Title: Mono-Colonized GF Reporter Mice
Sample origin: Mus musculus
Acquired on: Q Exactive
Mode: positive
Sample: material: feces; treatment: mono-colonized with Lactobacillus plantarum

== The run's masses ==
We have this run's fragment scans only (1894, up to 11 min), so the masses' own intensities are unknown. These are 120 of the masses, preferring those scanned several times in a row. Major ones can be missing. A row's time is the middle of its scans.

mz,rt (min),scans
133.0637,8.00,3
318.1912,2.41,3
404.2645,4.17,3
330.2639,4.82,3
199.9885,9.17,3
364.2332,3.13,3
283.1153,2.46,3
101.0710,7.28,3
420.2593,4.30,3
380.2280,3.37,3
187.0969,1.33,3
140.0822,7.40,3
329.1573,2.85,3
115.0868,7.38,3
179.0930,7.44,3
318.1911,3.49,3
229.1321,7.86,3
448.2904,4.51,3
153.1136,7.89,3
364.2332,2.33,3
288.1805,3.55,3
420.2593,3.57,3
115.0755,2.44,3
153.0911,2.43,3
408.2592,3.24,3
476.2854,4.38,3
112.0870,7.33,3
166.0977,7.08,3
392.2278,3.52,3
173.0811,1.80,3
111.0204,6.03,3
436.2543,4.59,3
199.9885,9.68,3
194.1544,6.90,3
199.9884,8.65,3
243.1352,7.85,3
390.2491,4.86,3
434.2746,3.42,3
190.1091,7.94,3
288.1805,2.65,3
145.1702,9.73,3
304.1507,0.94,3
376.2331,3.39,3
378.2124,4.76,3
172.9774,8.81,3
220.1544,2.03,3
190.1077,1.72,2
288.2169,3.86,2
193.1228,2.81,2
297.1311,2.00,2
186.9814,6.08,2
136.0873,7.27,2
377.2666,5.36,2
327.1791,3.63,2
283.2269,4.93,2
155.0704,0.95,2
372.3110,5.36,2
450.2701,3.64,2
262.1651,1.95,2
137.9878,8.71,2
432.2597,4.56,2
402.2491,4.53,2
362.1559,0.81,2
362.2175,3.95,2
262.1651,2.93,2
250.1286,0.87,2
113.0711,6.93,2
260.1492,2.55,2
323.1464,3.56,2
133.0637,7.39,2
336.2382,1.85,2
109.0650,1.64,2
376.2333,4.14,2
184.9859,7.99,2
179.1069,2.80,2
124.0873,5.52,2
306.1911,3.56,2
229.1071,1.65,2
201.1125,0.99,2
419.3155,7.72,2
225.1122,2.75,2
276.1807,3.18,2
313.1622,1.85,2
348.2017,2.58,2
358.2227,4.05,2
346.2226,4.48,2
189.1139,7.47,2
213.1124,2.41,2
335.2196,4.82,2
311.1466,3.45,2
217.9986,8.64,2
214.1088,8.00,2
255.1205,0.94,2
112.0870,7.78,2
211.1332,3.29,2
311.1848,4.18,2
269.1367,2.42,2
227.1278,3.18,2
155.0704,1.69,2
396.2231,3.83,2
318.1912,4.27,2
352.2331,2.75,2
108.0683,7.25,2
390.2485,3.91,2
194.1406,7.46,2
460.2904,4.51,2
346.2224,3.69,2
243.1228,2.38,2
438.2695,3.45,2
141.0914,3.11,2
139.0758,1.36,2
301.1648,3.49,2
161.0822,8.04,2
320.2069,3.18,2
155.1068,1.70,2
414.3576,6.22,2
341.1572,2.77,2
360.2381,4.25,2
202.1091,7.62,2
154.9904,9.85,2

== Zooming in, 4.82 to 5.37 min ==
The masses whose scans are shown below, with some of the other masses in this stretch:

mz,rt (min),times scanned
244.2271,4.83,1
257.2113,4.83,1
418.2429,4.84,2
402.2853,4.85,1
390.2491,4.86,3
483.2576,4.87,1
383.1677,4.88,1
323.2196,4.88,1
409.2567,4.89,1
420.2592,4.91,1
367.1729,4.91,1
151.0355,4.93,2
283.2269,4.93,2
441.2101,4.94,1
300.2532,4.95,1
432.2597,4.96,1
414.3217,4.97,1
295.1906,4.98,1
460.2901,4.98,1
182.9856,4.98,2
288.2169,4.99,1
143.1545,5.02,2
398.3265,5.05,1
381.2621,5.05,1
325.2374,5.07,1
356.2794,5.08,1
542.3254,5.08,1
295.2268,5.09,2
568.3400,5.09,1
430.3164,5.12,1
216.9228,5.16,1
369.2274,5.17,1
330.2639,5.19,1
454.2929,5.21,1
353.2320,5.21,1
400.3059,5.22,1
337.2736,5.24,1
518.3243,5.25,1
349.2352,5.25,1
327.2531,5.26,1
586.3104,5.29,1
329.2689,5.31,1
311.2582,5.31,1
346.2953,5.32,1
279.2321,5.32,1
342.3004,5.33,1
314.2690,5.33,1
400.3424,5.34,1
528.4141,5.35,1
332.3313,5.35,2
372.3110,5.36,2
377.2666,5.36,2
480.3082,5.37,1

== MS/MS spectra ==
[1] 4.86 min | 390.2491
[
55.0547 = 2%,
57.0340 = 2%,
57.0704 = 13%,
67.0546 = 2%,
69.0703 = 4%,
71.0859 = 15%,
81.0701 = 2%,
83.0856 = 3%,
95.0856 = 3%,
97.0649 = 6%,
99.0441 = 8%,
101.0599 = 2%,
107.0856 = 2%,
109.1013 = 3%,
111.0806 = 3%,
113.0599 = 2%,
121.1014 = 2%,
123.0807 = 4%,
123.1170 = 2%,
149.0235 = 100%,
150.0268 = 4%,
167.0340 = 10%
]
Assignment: Ion formula probably C19H36NO7+. The call may need more than this one scan.
Peak assignments: m/z 57.0704 C4H9+ | m/z 71.0859 C5H11+ | m/z 97.0649 C6H9O+ | m/z 99.0441 C5H7O2+ | m/z 149.0235 C8H5O3+ | m/z 167.0340 C8H7O4+

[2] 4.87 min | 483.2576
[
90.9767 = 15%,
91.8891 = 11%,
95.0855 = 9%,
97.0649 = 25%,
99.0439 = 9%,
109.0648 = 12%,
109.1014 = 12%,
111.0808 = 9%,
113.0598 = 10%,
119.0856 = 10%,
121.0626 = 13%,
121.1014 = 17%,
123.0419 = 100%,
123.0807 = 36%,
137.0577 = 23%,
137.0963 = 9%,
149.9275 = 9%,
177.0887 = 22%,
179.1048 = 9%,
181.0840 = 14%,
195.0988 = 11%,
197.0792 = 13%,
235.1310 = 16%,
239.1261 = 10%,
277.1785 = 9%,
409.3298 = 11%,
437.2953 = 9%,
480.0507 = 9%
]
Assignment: By mass alone: 137.0963 C9H13O+, 119.0856 C9H11+, 113.0598 C6H9O2+, 111.0808 C7H11O+, 109.1014 C8H13+, 109.0648 C7H9O+, 99.0439 C5H7O2+, 97.0649 C6H9O+, 95.0855 C7H11+. Formula candidates: C23H40NaO9+, score 0.13.

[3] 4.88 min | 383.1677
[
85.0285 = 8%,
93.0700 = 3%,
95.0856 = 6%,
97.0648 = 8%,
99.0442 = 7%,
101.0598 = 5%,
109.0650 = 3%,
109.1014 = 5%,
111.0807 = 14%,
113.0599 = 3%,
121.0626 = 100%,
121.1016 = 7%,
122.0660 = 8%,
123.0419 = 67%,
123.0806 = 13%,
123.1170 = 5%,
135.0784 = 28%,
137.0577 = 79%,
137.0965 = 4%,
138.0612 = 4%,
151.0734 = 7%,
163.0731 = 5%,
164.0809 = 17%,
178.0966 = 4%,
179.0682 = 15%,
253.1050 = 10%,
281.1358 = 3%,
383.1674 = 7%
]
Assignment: Ion C17H28NaO8+, likely [M+Na]+ of C17H28O8; structure open.
Peak assignments: m/z 85.0285 C4H5O2+ | m/z 95.0856 C7H11+ | m/z 97.0648 C6H9O+ | m/z 99.0442 C5H7O2+ | m/z 101.0598 C5H9O2+ | m/z 109.1014 C8H13+ | m/z 111.0807 C7H11O+ | m/z 121.0626 C6H10NaO+ | m/z 123.0419 C5H8NaO2+ | m/z 123.1170 C9H15+ | m/z 135.0784 C7H12NaO+ | m/z 137.0577 C6H10NaO2+ | m/z 151.0734 C7H12NaO2+ | m/z 163.0731 C8H12NaO2+ | m/z 179.0682 C8H12NaO3+ | m/z 253.1050 C11H18NaO5+ (C6H10O3 lost) | m/z 383.1674 C17H28NaO8+ (precursor)

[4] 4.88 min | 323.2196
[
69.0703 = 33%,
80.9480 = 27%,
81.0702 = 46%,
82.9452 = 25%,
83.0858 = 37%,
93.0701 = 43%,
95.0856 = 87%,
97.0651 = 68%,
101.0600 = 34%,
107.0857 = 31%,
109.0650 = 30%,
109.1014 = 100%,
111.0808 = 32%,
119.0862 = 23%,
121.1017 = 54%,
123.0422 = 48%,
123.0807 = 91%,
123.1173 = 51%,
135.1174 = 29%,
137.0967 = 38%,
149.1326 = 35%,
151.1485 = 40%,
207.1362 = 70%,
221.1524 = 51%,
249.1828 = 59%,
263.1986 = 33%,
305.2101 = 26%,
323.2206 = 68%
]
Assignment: Precursor loses H2O to 305.2101, C2H4O2 to 263.1986. By mass alone: 151.1485 C11H19+, 123.1173 C9H15+, 119.0862 C9H11+, 111.0808 C7H11O+, 109.1014 C8H13+, 109.0650 C7H9O+, 107.0857 C8H11+, 101.0600 C5H9O2+, 97.0651 C6H9O+, 95.0856 C7H11+, 93.0701 C7H9+, 83.0858 C6H11+, 81.0702 C6H9+, 69.0703 C5H9+. Formula candidates: C17H32NaO4+, score 0.22.

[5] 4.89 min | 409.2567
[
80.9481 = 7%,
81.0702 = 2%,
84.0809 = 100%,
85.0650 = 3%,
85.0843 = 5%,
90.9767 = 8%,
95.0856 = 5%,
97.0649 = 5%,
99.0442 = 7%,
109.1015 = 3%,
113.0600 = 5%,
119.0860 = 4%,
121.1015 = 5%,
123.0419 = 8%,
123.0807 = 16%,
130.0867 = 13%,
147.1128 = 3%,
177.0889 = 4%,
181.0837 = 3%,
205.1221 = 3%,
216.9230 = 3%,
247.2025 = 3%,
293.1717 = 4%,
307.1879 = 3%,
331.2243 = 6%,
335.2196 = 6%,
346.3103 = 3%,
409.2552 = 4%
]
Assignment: By mass alone: 130.0867 C6H12NO2+, 113.0600 C6H9O2+, 99.0442 C5H7O2+, 97.0649 C6H9O+, 84.0809 C5H10N+.

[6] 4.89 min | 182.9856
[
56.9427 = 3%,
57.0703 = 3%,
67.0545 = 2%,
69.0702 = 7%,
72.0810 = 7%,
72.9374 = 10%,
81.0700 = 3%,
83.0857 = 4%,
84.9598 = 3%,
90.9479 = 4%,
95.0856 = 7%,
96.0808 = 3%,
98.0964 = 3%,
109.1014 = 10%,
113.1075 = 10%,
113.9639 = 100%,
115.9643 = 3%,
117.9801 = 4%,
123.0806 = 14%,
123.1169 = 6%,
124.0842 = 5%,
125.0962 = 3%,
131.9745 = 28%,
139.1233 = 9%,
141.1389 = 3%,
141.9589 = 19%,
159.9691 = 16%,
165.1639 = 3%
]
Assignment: Reads as inorganic or metal-containing ion.

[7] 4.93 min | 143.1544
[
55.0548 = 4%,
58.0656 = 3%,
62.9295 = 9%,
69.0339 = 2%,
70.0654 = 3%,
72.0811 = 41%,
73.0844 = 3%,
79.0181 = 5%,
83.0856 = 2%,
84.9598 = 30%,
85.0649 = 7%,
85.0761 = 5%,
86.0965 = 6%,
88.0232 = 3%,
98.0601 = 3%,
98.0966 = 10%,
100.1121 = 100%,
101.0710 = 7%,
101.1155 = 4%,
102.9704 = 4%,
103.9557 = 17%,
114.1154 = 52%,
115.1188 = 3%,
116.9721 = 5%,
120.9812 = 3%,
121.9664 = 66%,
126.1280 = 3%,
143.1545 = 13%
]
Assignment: Ion C8H19N2+, likely [M+H]+ of C8H18N2; structure open.
Peak assignments: m/z 72.0811 C4H10N+ (C4H9N lost) | m/z 85.0761 C4H9N2+ (C4H10 lost) | m/z 86.0965 C5H12N+ (C3H7N lost) | m/z 98.0966 C6H12N+ (C2H7N lost) | m/z 100.1121 C6H14N+ (C2H5N lost) | m/z 143.1545 C8H19N2+ (precursor)

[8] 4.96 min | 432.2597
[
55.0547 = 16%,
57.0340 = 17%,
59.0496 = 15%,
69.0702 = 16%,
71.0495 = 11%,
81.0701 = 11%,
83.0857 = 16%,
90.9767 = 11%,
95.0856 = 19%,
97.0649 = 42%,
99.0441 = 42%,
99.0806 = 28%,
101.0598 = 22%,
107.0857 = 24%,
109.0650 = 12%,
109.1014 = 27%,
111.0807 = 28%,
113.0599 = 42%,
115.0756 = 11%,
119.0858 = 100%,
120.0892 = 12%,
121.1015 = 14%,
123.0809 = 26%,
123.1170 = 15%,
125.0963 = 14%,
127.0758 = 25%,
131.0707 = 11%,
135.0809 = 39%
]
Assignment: Ion formula probably C21H38NO8+.
Peak assignments: m/z 55.0547 C4H7+ | m/z 57.0340 C3H5O+ | m/z 59.0496 C3H7O+ | m/z 69.0702 C5H9+ | m/z 71.0495 C4H7O+ | m/z 81.0701 C6H9+ | m/z 83.0857 C6H11+ | m/z 95.0856 C7H11+ | m/z 97.0649 C6H9O+ | m/z 99.0441 C5H7O2+ | m/z 99.0806 C6H11O+ | m/z 101.0598 C5H9O2+ | m/z 107.0857 C8H11+ | m/z 109.0650 C7H9O+ | m/z 109.1014 C8H13+ | m/z 111.0807 C7H11O+ | m/z 113.0599 C6H9O2+ | m/z 115.0756 C6H11O2+ | m/z 119.0858 C9H11+ | m/z 123.1170 C9H15+ | m/z 125.0963 C8H13O+ | m/z 127.0758 C7H11O2+ | m/z 131.0707 C6H11O3+ | m/z 135.0809 C9H11O+

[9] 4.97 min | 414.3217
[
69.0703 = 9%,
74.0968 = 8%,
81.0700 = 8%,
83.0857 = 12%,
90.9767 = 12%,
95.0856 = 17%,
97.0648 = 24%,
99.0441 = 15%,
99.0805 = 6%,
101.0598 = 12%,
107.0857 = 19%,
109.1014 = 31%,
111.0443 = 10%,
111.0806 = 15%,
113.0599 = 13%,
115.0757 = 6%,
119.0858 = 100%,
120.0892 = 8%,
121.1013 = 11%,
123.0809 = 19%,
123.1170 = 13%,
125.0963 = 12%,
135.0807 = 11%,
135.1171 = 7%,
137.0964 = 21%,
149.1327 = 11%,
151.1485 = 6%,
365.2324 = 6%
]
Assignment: Ion formula probably C23H44NO5+.
Peak assignments: m/z 69.0703 C5H9+ | m/z 81.0700 C6H9+ | m/z 83.0857 C6H11+ | m/z 95.0856 C7H11+ | m/z 97.0648 C6H9O+ | m/z 99.0441 C5H7O2+ | m/z 99.0805 C6H11O+ | m/z 101.0598 C5H9O2+ | m/z 107.0857 C8H11+ | m/z 109.1014 C8H13+ | m/z 111.0443 C6H7O2+ | m/z 111.0806 C7H11O+ | m/z 113.0599 C6H9O2+ | m/z 115.0757 C6H11O2+ | m/z 119.0858 C9H11+ | m/z 123.1170 C9H15+ | m/z 125.0963 C8H13O+ | m/z 135.0807 C9H11O+ | m/z 135.1171 C10H15+ | m/z 137.0964 C9H13O+ | m/z 149.1327 C11H17+ | m/z 151.1485 C11H19+

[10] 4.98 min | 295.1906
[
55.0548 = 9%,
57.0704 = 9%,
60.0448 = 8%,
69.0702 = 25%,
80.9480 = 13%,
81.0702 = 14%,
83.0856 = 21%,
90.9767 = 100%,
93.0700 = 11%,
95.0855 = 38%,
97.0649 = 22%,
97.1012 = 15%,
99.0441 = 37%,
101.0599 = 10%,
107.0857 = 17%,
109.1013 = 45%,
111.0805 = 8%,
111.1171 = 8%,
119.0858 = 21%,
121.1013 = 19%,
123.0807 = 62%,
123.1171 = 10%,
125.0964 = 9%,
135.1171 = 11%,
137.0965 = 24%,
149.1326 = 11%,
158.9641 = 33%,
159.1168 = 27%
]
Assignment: Ion formula probably C17H27O4+.
Peak assignments: m/z 55.0548 C4H7+ | m/z 57.0704 C4H9+ | m/z 69.0702 C5H9+ | m/z 81.0702 C6H9+ | m/z 83.0856 C6H11+ | m/z 93.0700 C7H9+ | m/z 95.0855 C7H11+ | m/z 97.0649 C6H9O+ (C11H18O3 lost) | m/z 97.1012 C7H13+ (C10H14O4 lost) | m/z 99.0441 C5H7O2+ (C12H20O2 lost) | m/z 101.0599 C5H9O2+ (C12H18O2 lost) | m/z 107.0857 C8H11+ (C9H16O4 lost) | m/z 109.1013 C8H13+ (C9H14O4 lost) | m/z 111.0805 C7H11O+ (C10H16O3 lost) | m/z 111.1171 C8H15+ (C9H12O4 lost) | m/z 119.0858 C9H11+ (C8H16O4 lost) | m/z 123.1171 C9H15+ (C8H12O4 lost) | m/z 125.0964 C8H13O+ (C9H14O3 lost) | m/z 135.1171 C10H15+ (C7H12O4 lost) | m/z 137.0965 C9H13O+ (C8H14O3 lost) | m/z 149.1326 C11H17+ (C6H10O4 lost) | m/z 159.1168 C12H15+ (C5H12O4 lost)

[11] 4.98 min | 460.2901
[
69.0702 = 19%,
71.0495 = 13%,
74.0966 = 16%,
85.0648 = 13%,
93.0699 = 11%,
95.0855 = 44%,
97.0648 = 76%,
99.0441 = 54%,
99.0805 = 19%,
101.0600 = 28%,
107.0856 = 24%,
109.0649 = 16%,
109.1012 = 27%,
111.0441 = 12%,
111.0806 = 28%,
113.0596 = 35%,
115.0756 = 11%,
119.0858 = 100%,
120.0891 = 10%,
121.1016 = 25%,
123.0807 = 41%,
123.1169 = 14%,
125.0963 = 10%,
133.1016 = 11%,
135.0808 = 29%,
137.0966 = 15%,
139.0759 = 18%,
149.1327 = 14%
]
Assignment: Ion C23H42NO8+, likely [M+NH4]+ of C23H38O8; structure open.
Peak assignments: m/z 69.0702 C5H9+ | m/z 71.0495 C4H7O+ | m/z 85.0648 C5H9O+ | m/z 93.0699 C7H9+ | m/z 95.0855 C7H11+ | m/z 97.0648 C6H9O+ | m/z 99.0441 C5H7O2+ | m/z 99.0805 C6H11O+ | m/z 101.0600 C5H9O2+ | m/z 107.0856 C8H11+ | m/z 109.0649 C7H9O+ | m/z 109.1012 C8H13+ | m/z 111.0441 C6H7O2+ | m/z 111.0806 C7H11O+ | m/z 113.0596 C6H9O2+ | m/z 115.0756 C6H11O2+ | m/z 119.0858 C9H11+ | m/z 123.1169 C9H15+ | m/z 125.0963 C8H13O+ | m/z 133.1016 C10H13+ | m/z 135.0808 C9H11O+ | m/z 137.0966 C9H13O+ | m/z 139.0759 C8H11O2+ | m/z 149.1327 C11H17+

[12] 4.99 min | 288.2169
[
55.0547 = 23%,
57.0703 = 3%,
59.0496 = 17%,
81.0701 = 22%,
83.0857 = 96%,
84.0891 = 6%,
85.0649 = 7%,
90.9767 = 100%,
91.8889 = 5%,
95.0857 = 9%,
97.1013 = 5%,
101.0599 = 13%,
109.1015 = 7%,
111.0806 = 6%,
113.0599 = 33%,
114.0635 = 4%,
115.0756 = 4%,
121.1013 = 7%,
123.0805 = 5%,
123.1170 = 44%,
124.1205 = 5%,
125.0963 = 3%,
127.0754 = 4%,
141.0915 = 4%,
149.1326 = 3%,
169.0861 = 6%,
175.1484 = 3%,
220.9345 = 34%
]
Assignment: Ion C15H30NO4+, likely [M+NH4]+ of C15H26O4; structure open.
Peak assignments: m/z 55.0547 C4H7+ | m/z 59.0496 C3H7O+ | m/z 81.0701 C6H9+ | m/z 83.0857 C6H11+ | m/z 85.0649 C5H9O+ | m/z 95.0857 C7H11+ (C8H19NO4 lost) | m/z 97.1013 C7H13+ (C8H17NO4 lost) | m/z 101.0599 C5H9O2+ (C10H21NO2 lost) | m/z 109.1015 C8H13+ (C7H17NO4 lost) | m/z 111.0806 C7H11O+ (C8H19NO3 lost) | m/z 113.0599 C6H9O2+ (C9H21NO2 lost) | m/z 123.1170 C9H15+ (C6H15NO4 lost) | m/z 127.0754 C7H11O2+ (C8H19NO2 lost) | m/z 141.0915 C8H13O2+ (C7H17NO2 lost)

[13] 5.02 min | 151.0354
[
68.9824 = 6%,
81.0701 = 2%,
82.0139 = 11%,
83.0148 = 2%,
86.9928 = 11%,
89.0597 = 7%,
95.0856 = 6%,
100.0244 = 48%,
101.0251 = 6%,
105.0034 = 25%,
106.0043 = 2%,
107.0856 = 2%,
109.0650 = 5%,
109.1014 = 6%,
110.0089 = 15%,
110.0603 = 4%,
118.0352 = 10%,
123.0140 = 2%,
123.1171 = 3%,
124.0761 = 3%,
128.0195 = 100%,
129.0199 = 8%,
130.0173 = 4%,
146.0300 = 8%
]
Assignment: Likely magnesium adduct ion: MgC5H7N2O2+.

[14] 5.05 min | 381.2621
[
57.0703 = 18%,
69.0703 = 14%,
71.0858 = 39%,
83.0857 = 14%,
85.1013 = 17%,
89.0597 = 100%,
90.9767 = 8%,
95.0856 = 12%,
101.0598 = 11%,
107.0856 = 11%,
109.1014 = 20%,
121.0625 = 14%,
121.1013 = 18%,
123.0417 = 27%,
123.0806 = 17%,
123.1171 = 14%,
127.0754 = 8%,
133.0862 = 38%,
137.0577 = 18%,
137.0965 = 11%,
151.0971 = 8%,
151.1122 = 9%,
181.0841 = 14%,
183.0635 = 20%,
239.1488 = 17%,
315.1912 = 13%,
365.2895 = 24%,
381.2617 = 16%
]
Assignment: Ion formula probably C20H38NaO5+. This ion alone may not settle the call.
Peak assignments: m/z 57.0703 C4H9+ | m/z 69.0703 C5H9+ | m/z 71.0858 C5H11+ | m/z 83.0857 C6H11+ | m/z 85.1013 C6H13+ | m/z 95.0856 C7H11+ | m/z 101.0598 C5H9O2+ | m/z 107.0856 C8H11+ | m/z 109.1014 C8H13+ | m/z 121.0625 C6H10NaO+ | m/z 123.0417 C5H8NaO2+ | m/z 123.1171 C9H15+ | m/z 127.0754 C7H11O2+ | m/z 137.0577 C6H10NaO2+ | m/z 137.0965 C9H13O+ | m/z 151.0971 C6H15O4+ | m/z 151.1122 C10H15O+ | m/z 181.0841 C8H14NaO3+ | m/z 183.0635 C7H12NaO4+ (C13H26O lost) | m/z 381.2617 C20H38NaO5+ (precursor)

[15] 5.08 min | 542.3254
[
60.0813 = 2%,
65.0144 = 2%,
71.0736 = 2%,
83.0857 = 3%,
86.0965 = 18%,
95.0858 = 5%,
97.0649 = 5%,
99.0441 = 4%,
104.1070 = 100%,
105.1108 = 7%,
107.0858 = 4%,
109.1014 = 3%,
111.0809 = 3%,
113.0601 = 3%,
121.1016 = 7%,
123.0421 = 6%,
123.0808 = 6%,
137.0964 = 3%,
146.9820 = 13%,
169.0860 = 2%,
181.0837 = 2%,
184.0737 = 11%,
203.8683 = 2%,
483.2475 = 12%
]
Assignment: Ion C26H50NNaO7P+, likely [M+Na]+ of C26H50NO7P; structure open.
Peak assignments: m/z 86.0965 C5H12N+ | m/z 95.0858 C7H11+ | m/z 97.0649 C6H9O+ | m/z 99.0441 C5H7O2+ | m/z 104.1070 C5H14NO+ | m/z 107.0858 C8H11+ | m/z 123.0421 C5H8NaO2+ | m/z 146.9820 C2H5NaO4P+ | m/z 483.2475 C23H41NaO7P+ (C3H9N lost)

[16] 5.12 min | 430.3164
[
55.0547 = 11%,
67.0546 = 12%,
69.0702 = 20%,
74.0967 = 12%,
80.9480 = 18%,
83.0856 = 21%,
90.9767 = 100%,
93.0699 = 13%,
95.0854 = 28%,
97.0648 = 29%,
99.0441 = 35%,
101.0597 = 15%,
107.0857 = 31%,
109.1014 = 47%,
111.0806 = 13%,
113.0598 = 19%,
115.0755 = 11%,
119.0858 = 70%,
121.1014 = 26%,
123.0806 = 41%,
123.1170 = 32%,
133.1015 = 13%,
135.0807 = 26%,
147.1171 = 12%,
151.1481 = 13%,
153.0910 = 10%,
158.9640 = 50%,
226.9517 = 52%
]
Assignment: By mass alone: 151.1481 C11H19+, 147.1171 C11H15+, 135.0807 C9H11O+, 133.1015 C10H13+, 123.1170 C9H15+, 119.0858 C9H11+, 115.0755 C6H11O2+, 113.0598 C6H9O2+, 111.0806 C7H11O+, 109.1014 C8H13+, 107.0857 C8H11+, 101.0597 C5H9O2+, 99.0441 C5H7O2+, 97.0648 C6H9O+, 95.0854 C7H11+, 93.0699 C7H9+, 83.0856 C6H11+, 74.0967 C4H12N+, 69.0702 C5H9+, 67.0546 C5H7+, 55.0547 C4H7+.

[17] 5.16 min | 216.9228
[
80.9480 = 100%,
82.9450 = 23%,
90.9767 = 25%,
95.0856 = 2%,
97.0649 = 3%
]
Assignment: Likely salt cluster ion: C2O2ClF3Na3+.

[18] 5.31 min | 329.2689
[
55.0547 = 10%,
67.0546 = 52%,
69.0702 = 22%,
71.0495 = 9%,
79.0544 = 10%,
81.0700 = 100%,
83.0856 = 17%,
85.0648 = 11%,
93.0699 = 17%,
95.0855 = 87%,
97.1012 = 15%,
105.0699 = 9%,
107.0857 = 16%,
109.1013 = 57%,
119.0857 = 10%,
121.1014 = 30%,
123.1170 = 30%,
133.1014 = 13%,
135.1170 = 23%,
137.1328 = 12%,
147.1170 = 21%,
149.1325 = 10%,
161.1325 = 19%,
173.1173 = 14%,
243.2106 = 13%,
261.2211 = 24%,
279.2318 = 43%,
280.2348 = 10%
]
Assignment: Ion C19H37O4+, likely [M+H]+ of C19H36O4; structure open.
Peak assignments: m/z 55.0547 C4H7+ | m/z 67.0546 C5H7+ | m/z 69.0702 C5H9+ | m/z 71.0495 C4H7O+ | m/z 79.0544 C6H7+ | m/z 81.0700 C6H9+ | m/z 83.0856 C6H11+ | m/z 85.0648 C5H9O+ | m/z 93.0699 C7H9+ | m/z 95.0855 C7H11+ | m/z 97.1012 C7H13+ | m/z 105.0699 C8H9+ | m/z 107.0857 C8H11+ | m/z 109.1013 C8H13+ | m/z 119.0857 C9H11+ | m/z 123.1170 C9H15+ | m/z 133.1014 C10H13+ | m/z 135.1170 C10H15+ | m/z 137.1328 C10H17+ (C9H20O4 lost) | m/z 147.1170 C11H15+ | m/z 149.1325 C11H17+ | m/z 161.1325 C12H17+ | m/z 173.1173 C9H17O3+ (C10H20O lost) | m/z 243.2106 C18H27+ | m/z 261.2211 C18H29O+ | m/z 279.2318 C18H31O2+

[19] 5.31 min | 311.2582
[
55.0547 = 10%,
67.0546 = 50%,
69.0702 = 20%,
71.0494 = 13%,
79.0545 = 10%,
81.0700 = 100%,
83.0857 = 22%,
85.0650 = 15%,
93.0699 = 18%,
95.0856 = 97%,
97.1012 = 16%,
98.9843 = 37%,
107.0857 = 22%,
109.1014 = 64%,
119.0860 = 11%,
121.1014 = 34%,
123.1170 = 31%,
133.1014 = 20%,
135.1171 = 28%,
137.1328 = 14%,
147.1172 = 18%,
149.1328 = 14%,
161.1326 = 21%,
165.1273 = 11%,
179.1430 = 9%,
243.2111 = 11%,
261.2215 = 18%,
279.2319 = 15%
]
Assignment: Appears at about the same time as scan 18, and together they fit one molecule, C19H36O4, as [M+H]+ there and [M+H-H2O]+ here. That would make the ion C19H35O3+.
Peak assignments: m/z 55.0547 C4H7+ | m/z 67.0546 C5H7+ | m/z 69.0702 C5H9+ | m/z 71.0494 C4H7O+ | m/z 79.0545 C6H7+ | m/z 81.0700 C6H9+ | m/z 83.0857 C6H11+ | m/z 85.0650 C5H9O+ | m/z 93.0699 C7H9+ | m/z 95.0856 C7H11+ | m/z 97.1012 C7H13+ | m/z 107.0857 C8H11+ | m/z 109.1014 C8H13+ | m/z 119.0860 C9H11+ | m/z 123.1170 C9H15+ (C10H20O3 lost) | m/z 133.1014 C10H13+ | m/z 135.1171 C10H15+ (C9H20O3 lost) | m/z 137.1328 C10H17+ (C9H18O3 lost) | m/z 147.1172 C11H15+ | m/z 149.1328 C11H17+ (C8H18O3 lost) | m/z 161.1326 C12H17+ | m/z 165.1273 C11H17O+ (C8H18O2 lost) | m/z 179.1430 C12H19O+ (C7H16O2 lost) | m/z 243.2111 C18H27+ | m/z 261.2215 C18H29O+ | m/z 279.2319 C18H31O2+ (CH4O lost)

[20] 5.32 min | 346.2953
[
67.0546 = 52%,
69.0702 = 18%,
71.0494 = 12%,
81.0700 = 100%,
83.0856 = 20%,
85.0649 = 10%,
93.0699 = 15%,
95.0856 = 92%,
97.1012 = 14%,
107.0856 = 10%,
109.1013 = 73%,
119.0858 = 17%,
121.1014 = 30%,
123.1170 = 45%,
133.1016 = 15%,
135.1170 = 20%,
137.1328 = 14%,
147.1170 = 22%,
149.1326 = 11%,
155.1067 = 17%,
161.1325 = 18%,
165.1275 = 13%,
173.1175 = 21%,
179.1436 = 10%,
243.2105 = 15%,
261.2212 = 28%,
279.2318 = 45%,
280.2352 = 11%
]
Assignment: Appears at about the same time as scan 18, and the two masses fit one molecule, C19H36O4, as [M+H]+ there and [M+NH4]+ here. That would make the ion C19H40NO4+.
Peak assignments: m/z 67.0546 C5H7+ | m/z 69.0702 C5H9+ | m/z 71.0494 C4H7O+ | m/z 81.0700 C6H9+ | m/z 83.0856 C6H11+ | m/z 85.0649 C5H9O+ | m/z 93.0699 C7H9+ | m/z 95.0856 C7H11+ | m/z 97.1012 C7H13+ | m/z 107.0856 C8H11+ | m/z 109.1013 C8H13+ | m/z 119.0858 C9H11+ | m/z 123.1170 C9H15+ | m/z 133.1016 C10H13+ | m/z 135.1170 C10H15+ | m/z 137.1328 C10H17+ | m/z 147.1170 C11H15+ | m/z 149.1326 C11H17+ | m/z 155.1067 C9H15O2+ | m/z 161.1325 C12H17+ | m/z 165.1275 C11H17O+ | m/z 173.1175 C9H17O3+ (C10H23NO lost) | m/z 179.1436 C12H19O+ | m/z 243.2105 C18H27+ | m/z 261.2212 C18H29O+ | m/z 279.2318 C18H31O2+

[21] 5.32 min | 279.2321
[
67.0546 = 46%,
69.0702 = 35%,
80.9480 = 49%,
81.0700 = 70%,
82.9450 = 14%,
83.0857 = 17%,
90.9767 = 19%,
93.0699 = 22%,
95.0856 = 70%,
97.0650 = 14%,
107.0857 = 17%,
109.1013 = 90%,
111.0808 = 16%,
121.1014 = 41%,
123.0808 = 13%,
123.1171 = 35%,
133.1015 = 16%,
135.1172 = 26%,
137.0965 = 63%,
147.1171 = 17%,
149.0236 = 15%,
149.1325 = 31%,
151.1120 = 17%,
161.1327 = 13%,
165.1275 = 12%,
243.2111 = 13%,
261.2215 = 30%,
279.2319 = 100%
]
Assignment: The ion is C18H31O2+.
Peak assignments: m/z 67.0546 C5H7+ | m/z 69.0702 C5H9+ | m/z 81.0700 C6H9+ (C12H22O2 lost) | m/z 83.0857 C6H11+ (C12H20O2 lost) | m/z 93.0699 C7H9+ (C11H22O2 lost) | m/z 95.0856 C7H11+ (C11H20O2 lost) | m/z 97.0650 C6H9O+ (C12H22O lost) | m/z 107.0857 C8H11+ (C10H20O2 lost) | m/z 109.1013 C8H13+ (C10H18O2 lost) | m/z 111.0808 C7H11O+ (C11H20O lost) | m/z 123.1171 C9H15+ (C9H16O2 lost) | m/z 133.1015 C10H13+ (C8H18O2 lost) | m/z 135.1172 C10H15+ (C8H16O2 lost) | m/z 137.0965 C9H13O+ (C9H18O lost) | m/z 147.1171 C11H15+ (C7H16O2 lost) | m/z 149.1325 C11H17+ (C7H14O2 lost) | m/z 151.1120 C10H15O+ (C8H16O lost) | m/z 161.1327 C12H17+ (C6H14O2 lost) | m/z 165.1275 C11H17O+ (C7H14O lost) | m/z 243.2111 C18H27+ (2 H2O lost) | m/z 261.2215 C18H29O+ (H2O lost) | m/z 279.2319 C18H31O2+ (precursor)

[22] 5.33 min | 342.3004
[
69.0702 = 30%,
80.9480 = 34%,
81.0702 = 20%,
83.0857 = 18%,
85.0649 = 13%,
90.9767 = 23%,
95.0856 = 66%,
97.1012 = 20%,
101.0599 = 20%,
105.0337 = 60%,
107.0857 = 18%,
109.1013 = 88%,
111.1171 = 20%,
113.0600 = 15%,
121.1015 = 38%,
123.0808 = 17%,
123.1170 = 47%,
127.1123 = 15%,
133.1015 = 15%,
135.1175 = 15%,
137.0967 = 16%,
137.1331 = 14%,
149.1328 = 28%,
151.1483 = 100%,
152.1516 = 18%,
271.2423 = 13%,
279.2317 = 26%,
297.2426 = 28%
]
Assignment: Ion C20H40NO3+, likely [M+NH4]+ of C20H36O3; structure open.
Peak assignments: m/z 69.0702 C5H9+ | m/z 81.0702 C6H9+ | m/z 83.0857 C6H11+ | m/z 85.0649 C5H9O+ | m/z 95.0856 C7H11+ | m/z 97.1012 C7H13+ | m/z 101.0599 C5H9O2+ | m/z 105.0337 C7H5O+ | m/z 107.0857 C8H11+ | m/z 109.1013 C8H13+ | m/z 111.1171 C8H15+ | m/z 113.0600 C6H9O2+ | m/z 123.1170 C9H15+ | m/z 127.1123 C8H15O+ | m/z 133.1015 C10H13+ | m/z 135.1175 C10H15+ | m/z 137.0967 C9H13O+ | m/z 137.1331 C10H17+ | m/z 149.1328 C11H17+ | m/z 151.1483 C11H19+ (C9H21NO3 lost) | m/z 271.2423 C20H31+ | m/z 279.2317 C18H31O2+ | m/z 297.2426 C18H33O3+ (C2H7N lost)

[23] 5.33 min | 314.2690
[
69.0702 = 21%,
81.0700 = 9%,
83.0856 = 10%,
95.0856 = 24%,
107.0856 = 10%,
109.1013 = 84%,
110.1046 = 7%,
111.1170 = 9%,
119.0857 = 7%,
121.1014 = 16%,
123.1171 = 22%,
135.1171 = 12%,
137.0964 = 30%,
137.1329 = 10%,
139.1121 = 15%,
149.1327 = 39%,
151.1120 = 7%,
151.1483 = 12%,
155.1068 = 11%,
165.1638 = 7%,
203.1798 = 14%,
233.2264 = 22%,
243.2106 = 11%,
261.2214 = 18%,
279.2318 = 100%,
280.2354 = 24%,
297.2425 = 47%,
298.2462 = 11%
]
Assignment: The ion is C18H36NO3+.
Peak assignments: m/z 69.0702 C5H9+ | m/z 81.0700 C6H9+ | m/z 83.0856 C6H11+ | m/z 95.0856 C7H11+ | m/z 107.0856 C8H11+ | m/z 109.1013 C8H13+ | m/z 111.1170 C8H15+ | m/z 119.0857 C9H11+ | m/z 123.1171 C9H15+ (C9H21NO3 lost) | m/z 135.1171 C10H15+ | m/z 137.0964 C9H13O+ | m/z 137.1329 C10H17+ (C8H19NO3 lost) | m/z 139.1121 C9H15O+ (C9H21NO2 lost) | m/z 149.1327 C11H17+ | m/z 151.1120 C10H15O+ | m/z 151.1483 C11H19+ (C7H17NO3 lost) | m/z 155.1068 C9H15O2+ (C9H21NO lost) | m/z 165.1638 C12H21+ (C6H15NO3 lost) | m/z 203.1798 C15H23+ | m/z 233.2264 C17H29+ | m/z 243.2106 C18H27+ | m/z 261.2214 C18H29O+ (2 H2O + NH3 lost) | m/z 279.2318 C18H31O2+ (H2O + NH3 lost) | m/z 297.2425 C18H33O3+ (NH3 lost)

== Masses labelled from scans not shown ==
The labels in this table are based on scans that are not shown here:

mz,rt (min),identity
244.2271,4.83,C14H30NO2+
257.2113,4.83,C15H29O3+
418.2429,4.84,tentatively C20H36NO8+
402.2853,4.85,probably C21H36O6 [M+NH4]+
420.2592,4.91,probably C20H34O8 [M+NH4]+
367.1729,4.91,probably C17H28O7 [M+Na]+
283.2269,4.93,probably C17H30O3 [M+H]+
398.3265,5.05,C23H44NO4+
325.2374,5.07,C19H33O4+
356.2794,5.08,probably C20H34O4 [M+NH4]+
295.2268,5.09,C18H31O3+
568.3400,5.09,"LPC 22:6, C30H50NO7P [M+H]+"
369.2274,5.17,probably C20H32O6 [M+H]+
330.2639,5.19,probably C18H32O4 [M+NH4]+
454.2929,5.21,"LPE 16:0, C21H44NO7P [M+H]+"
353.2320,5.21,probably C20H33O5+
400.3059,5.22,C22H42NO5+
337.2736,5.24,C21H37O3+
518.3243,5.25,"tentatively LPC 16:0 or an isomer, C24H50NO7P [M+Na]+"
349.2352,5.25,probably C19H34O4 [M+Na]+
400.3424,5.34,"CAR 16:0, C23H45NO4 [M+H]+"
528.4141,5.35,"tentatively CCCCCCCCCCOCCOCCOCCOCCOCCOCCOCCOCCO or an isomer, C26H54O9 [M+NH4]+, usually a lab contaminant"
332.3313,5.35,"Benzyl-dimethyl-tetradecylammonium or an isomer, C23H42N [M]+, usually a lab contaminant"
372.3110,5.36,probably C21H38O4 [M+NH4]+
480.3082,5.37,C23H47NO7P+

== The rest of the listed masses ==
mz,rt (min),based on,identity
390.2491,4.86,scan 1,tentatively C19H36NO7+
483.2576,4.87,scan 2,unassigned
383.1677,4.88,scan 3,probably C17H28O8 [M+Na]+
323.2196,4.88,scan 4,unassigned
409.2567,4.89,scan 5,unassigned
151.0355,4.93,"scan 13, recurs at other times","probably a magnesium adduct ion (perhaps background, or a peak's tail)"
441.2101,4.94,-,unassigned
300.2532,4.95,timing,probably [M+NH4]+ of the molecule that gives 283.2269 (C17H30O3)
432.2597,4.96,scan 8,tentatively C21H38NO8+
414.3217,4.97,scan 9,tentatively C23H44NO5+
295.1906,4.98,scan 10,tentatively C17H27O4+
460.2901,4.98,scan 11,probably C23H38O8 [M+NH4]+
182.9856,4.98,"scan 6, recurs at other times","probably an inorganic or metal-containing ion (perhaps background, or a peak's tail)"
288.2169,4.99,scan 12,probably C15H26O4 [M+NH4]+
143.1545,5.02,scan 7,probably C8H18N2 [M+H]+
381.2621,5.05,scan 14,tentatively C20H38NaO5+
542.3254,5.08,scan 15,probably C26H50NO7P [M+Na]+
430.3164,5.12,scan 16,unassigned
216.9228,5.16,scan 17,probably a salt cluster ion
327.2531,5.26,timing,probably [M+H]+ of the molecule that gives 349.2352 (C19H34O4)
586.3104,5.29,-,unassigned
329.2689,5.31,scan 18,probably C19H36O4 [M+H]+
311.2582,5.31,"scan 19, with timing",probably [M+H-H2O]+ of the molecule that gives 329.2689 (C19H36O4)
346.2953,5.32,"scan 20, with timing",probably [M+NH4]+ of the molecule that gives 329.2689 (C19H36O4)
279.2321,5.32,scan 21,C18H31O2+
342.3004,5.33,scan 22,probably C20H36O3 [M+NH4]+
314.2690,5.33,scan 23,C18H36NO3+
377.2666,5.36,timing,probably [M+Na]+ of the molecule that gives 372.3110 (C21H38O4)

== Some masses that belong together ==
- At 4.93 min, 2 masses probably come from one molecule, C17H30O3: 283.2269 [M+H]+ and 300.2532 [M+NH4]+.
- At 5.25 min, 2 masses probably come from one molecule, C19H34O4: 349.2352 [M+Na]+ and 327.2531 [M+H]+.
- At 5.31 min, 3 masses probably come from one molecule, C19H36O4: 329.2689 [M+H]+, 346.2953 [M+NH4]+ and 311.2582 [M+H-H2O]+.
- At 5.36 min, 2 masses probably come from one molecule, C21H38O4: 372.3110 [M+NH4]+ and 377.2666 [M+Na]+.